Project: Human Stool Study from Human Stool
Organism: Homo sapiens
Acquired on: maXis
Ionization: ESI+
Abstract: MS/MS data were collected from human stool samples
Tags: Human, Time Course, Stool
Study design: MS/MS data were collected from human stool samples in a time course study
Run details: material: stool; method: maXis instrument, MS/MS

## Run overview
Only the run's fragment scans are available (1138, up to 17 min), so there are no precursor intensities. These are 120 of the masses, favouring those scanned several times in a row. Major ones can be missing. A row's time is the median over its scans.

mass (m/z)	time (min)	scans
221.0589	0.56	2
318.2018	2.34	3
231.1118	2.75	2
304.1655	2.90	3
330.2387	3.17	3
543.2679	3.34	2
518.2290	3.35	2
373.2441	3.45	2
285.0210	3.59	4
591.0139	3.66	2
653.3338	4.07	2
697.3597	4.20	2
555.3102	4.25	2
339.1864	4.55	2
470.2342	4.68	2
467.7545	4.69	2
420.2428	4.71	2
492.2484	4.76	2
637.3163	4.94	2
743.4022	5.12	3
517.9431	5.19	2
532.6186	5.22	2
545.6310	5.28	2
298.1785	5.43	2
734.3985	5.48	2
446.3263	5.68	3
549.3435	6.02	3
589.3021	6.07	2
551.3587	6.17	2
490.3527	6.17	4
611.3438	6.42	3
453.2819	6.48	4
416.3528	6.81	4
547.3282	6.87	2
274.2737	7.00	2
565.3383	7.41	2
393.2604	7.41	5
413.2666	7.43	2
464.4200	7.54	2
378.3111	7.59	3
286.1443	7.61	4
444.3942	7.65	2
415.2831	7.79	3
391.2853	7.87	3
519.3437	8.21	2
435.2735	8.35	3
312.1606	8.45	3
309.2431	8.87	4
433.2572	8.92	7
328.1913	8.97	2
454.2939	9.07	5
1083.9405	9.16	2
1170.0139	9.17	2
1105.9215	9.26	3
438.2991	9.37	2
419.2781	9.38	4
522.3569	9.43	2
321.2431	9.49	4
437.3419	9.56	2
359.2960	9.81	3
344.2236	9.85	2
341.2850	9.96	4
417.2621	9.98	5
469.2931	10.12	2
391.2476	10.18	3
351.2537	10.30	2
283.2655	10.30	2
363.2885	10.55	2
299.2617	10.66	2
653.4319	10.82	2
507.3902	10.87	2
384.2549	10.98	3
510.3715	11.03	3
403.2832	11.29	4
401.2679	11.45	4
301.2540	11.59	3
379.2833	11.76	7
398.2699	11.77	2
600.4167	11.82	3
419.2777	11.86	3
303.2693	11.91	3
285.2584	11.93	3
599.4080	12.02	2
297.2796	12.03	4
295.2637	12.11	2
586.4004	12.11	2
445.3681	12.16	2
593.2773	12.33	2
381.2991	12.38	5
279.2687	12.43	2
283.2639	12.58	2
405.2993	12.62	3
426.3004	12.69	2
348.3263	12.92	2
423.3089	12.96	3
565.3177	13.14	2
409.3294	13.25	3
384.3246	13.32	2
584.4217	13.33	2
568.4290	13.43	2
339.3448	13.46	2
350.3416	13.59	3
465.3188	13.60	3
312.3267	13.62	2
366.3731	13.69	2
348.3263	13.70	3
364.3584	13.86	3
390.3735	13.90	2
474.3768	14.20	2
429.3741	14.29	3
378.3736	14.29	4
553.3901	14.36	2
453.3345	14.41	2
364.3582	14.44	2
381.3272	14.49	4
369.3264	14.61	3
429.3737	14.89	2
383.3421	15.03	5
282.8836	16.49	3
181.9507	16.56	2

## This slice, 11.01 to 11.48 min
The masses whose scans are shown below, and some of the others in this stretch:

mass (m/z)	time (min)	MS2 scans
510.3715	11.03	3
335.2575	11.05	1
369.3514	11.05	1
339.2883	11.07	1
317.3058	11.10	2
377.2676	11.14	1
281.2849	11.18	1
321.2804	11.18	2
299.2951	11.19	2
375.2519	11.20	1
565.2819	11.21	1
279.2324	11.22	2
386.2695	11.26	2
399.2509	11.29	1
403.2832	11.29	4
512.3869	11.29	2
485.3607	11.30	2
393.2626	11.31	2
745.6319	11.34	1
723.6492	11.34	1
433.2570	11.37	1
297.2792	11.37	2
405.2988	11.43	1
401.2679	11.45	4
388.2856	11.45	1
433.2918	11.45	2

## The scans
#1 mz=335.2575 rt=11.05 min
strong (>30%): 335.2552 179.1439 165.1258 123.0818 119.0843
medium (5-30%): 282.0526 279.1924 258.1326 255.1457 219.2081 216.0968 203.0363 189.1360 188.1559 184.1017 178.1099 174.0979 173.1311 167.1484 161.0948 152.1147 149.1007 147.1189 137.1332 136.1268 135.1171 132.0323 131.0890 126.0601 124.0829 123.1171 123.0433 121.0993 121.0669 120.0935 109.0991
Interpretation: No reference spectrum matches. No confident formula. Fragments with one fitting formula: 137.1332 C10H17+, 135.1171 C10H15+, 123.1171 C9H15+, 123.0818 C8H11O+.

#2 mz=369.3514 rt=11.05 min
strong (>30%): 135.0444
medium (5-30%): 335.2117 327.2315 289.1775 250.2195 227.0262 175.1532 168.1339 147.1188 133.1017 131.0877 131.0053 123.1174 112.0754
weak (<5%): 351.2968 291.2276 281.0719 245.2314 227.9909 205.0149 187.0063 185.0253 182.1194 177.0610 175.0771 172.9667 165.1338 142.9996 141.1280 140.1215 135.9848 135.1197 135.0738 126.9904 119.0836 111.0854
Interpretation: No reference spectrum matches. No confident formula. Fragments with one fitting formula: 133.1017 C10H13+, 123.1174 C9H15+.

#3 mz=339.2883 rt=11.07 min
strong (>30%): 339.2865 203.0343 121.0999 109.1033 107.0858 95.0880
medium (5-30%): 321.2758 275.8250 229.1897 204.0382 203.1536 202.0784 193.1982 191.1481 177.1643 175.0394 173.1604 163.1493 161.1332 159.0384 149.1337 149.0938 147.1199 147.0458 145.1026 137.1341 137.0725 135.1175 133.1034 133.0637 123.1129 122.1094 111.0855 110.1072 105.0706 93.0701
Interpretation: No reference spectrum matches. No confident formula. Fragments with one fitting formula: 163.1493 C12H19+, 149.1337 C11H17+, 137.1341 C10H17+, 135.1175 C10H15+, 107.0858 C8H11+, 105.0706 C8H9+, 93.0701 C7H9+.

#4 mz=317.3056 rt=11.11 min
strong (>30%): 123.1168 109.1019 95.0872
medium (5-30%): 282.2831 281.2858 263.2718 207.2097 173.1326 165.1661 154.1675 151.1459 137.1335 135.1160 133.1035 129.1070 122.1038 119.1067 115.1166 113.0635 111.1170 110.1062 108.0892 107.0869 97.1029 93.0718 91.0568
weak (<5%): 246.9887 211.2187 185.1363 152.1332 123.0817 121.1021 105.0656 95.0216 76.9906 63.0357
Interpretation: Composition C19H41O3+; not identified further. Another ion of the same compound would help confirm this. Much of the strong signal is not assigned to this ion.

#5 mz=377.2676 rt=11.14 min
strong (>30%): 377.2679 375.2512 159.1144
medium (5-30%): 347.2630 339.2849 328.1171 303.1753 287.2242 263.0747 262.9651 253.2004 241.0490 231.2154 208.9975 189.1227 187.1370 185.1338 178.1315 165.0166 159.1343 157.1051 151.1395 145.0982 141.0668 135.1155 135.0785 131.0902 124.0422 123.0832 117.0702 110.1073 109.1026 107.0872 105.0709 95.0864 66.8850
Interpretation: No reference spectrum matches. No confident formula. Fragments with one fitting formula: 117.0702 C9H9+, 109.1026 C8H13+, 105.0709 C8H9+, 95.0864 C7H11+.

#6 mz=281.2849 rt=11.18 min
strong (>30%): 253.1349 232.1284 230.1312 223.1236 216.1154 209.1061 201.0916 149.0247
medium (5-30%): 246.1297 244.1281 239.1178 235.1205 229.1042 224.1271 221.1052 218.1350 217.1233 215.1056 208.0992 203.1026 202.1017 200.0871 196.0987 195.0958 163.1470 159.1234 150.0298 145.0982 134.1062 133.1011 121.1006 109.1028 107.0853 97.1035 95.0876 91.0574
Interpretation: Best ion formula, uncertain: C19H37O+. Another ion of the same compound would help confirm this. Much of the strong signal is not assigned to this ion.

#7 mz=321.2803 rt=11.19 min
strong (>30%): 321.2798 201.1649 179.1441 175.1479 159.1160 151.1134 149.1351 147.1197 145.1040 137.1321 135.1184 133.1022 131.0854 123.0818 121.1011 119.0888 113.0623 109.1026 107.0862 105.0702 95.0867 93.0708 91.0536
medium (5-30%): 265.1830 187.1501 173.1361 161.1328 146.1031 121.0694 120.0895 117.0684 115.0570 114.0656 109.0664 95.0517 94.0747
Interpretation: Likely formula C21H36O2 ([M+H]+, ion C21H37O2+).
Possible structures for C21H36O2 [M+H]+ (probability): pregnanediol, CC(O)C1CCC2C3CCC4CC(O)CCC4(C)C3CCC12C (20%) | bolasterone m, CC1CC2CC(O)CCC2(C)C2CCC3(C)C(CCC3(C)O)C12 (6%) | CC12CCCC(CO)C1CCC1C2CCC2(C)C1CCC2(C)O (4%) | other (70%)
Peak assignments: 91.0536 C7H7+ | 93.0708 C7H9+ | 95.0867 C7H11+ | 105.0702 C8H9+ | 107.0862 C8H11+ | 109.1026 C8H13+ | 121.1011 C9H13+ | 123.0818 C8H11O+ | 131.0854 C10H11+ | 133.1022 C10H13+ | 135.1184 C10H15+ | 137.1321 C10H17+ | 151.1134 C10H15O+ | 161.1328 C12H17+ | 175.1479 C13H19+ | 179.1441 C12H19O+ | 321.2798 C21H37O2+ (precursor)

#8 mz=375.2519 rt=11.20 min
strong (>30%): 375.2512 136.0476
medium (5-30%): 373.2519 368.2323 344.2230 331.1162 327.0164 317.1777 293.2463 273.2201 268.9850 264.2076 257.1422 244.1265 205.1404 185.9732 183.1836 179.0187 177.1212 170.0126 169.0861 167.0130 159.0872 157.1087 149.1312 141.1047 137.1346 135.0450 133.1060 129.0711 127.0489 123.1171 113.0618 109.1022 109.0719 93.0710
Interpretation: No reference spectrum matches. No confident formula. Fragments with one fitting formula: 157.1087 C6H13N4O+, 129.0711 C10H9+, 123.1171 C9H15+, 109.1022 C8H13+, 93.0710 C7H9+.

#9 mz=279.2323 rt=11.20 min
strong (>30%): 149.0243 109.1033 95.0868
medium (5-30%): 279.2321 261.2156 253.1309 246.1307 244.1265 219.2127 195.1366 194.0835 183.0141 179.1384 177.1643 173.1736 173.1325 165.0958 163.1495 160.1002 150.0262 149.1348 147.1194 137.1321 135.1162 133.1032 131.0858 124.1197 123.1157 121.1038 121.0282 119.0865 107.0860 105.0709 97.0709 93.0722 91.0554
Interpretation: Composition C18H31O2+; not identified further. Much of the strong signal is not assigned to this ion.

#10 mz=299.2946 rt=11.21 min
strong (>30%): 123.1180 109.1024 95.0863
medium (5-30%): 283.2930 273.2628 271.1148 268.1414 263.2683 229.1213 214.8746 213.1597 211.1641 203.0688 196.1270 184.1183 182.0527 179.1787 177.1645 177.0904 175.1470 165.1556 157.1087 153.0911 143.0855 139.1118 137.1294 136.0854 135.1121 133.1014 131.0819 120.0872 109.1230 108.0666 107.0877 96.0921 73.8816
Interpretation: Best ion formula, uncertain: C19H39O2+. Much of the strong signal is not assigned to this ion.

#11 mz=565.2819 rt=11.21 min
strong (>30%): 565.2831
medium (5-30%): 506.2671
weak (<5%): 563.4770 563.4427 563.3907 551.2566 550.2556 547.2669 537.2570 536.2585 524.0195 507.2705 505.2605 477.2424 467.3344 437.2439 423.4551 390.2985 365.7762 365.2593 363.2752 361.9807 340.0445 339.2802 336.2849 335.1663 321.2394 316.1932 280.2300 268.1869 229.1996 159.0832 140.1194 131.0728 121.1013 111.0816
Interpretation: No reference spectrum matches. No confident formula. Mass differences fit C2H4O2 to 505.2605. Fragments with one fitting formula: 121.1013 C9H13+, 111.0816 C7H11O+.

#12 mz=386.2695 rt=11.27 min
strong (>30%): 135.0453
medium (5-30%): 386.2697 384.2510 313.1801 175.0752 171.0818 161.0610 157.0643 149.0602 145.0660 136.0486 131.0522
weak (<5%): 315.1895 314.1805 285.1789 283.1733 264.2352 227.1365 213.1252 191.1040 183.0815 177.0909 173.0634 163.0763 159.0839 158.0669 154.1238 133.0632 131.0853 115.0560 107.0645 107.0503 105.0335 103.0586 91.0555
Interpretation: Composition C24H36NO3+; not identified further. Class: Benzodioxoles.
Peak assignments: 135.0453 C8H7O2+ | 145.0660 C10H9O+ | 149.0602 C9H9O2+ | 161.0610 C10H9O2+ | 163.0763 C10H11O2+ | 171.0818 C12H11O+ | 175.0752 C11H11O2+ | 313.1801 C20H25O3+ (loss of C4H11N) | 386.2697 C24H36NO3+ (precursor)

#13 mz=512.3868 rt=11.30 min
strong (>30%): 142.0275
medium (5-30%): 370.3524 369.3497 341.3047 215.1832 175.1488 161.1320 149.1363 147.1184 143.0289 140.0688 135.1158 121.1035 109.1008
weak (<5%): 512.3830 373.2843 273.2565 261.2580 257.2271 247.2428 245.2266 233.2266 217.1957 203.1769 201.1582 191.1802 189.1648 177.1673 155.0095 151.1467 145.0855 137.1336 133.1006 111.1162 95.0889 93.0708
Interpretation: Best ion formula, uncertain: C29H55NO4P+. A better scan would help confirm this.
Peak assignments: 109.1008 C8H13+ | 147.1184 C11H15+ | 175.1488 C13H19+ | 233.2266 C17H29+ | 512.3830 C29H55NO4P+ (precursor)

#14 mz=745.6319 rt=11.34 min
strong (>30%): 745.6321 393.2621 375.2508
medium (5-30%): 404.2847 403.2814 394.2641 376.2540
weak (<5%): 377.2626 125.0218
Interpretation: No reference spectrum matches. Ranked ion formulas (unconfirmed): C42H85N2O8+, score 0.29.

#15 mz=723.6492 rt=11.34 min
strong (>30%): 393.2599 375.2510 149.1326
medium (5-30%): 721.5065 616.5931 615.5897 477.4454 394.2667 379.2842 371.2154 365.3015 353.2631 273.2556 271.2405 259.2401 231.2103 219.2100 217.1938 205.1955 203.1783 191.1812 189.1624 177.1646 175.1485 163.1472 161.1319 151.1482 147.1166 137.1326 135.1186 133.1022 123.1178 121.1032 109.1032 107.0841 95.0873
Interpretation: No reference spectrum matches. No confident formula. Fragments with one fitting formula: 151.1482 C11H19+, 149.1326 C11H17+, 137.1326 C10H17+, 133.1022 C10H13+, 123.1178 C9H15+.

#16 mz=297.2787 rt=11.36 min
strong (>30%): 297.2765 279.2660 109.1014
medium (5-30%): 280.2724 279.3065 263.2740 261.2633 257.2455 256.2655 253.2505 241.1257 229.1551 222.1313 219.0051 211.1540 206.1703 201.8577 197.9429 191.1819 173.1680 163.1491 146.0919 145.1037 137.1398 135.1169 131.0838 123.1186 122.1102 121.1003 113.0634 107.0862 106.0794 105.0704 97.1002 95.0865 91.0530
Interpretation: Composition C19H37O2+; not identified further.

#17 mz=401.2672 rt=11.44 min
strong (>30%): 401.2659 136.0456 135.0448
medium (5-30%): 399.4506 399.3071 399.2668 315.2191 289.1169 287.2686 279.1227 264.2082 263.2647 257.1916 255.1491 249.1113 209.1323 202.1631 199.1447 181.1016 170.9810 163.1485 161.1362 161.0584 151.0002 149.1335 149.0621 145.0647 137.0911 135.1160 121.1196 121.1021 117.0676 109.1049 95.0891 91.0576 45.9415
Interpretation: Best ion formula, uncertain: C23H38NaO4+. Another ion of the same compound would help confirm this.

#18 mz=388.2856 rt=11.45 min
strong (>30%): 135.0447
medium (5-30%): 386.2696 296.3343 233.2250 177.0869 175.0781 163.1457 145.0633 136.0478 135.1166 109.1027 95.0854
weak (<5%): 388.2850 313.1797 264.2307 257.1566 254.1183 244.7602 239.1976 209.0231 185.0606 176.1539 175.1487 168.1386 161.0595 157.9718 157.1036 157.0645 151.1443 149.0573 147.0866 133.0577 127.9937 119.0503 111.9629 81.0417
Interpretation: Composition C24H38NO3+; not identified further.
Peak assignments: 95.0854 C7H11+ | 109.1027 C8H13+ | 135.0447 C8H7O2+ | 135.1166 C10H15+ | 157.0645 C11H9O+ | 388.2850 C24H38NO3+ (precursor)

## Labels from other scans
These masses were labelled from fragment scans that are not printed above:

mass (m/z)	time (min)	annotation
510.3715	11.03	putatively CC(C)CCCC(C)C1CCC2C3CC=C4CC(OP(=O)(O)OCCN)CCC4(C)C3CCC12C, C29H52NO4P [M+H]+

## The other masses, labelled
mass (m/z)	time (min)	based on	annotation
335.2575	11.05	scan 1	no label
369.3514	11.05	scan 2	no label
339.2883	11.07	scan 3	no label
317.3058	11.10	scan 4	probably C19H41O3+ (the spectrum may be mixed)
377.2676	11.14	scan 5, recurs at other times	no label (perhaps background, or a peak's tail)
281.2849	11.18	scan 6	tentatively C19H37O+ (the spectrum may be mixed)
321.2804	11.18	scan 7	probably C21H36O2 [M+H]+
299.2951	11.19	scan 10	tentatively C19H39O2+ (the spectrum may be mixed)
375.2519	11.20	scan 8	no label
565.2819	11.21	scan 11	no label
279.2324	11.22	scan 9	probably C18H31O2+ (the spectrum may be mixed)
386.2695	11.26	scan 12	C24H36NO3+
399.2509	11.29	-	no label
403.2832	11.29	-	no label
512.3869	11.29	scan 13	tentatively C29H55NO4P+
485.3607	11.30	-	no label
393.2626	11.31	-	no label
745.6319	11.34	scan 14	no label
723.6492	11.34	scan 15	no label
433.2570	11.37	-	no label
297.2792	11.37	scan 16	probably C19H37O2+
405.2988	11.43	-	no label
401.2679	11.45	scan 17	tentatively C23H38NaO4+
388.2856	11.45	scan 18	C24H38NO3+
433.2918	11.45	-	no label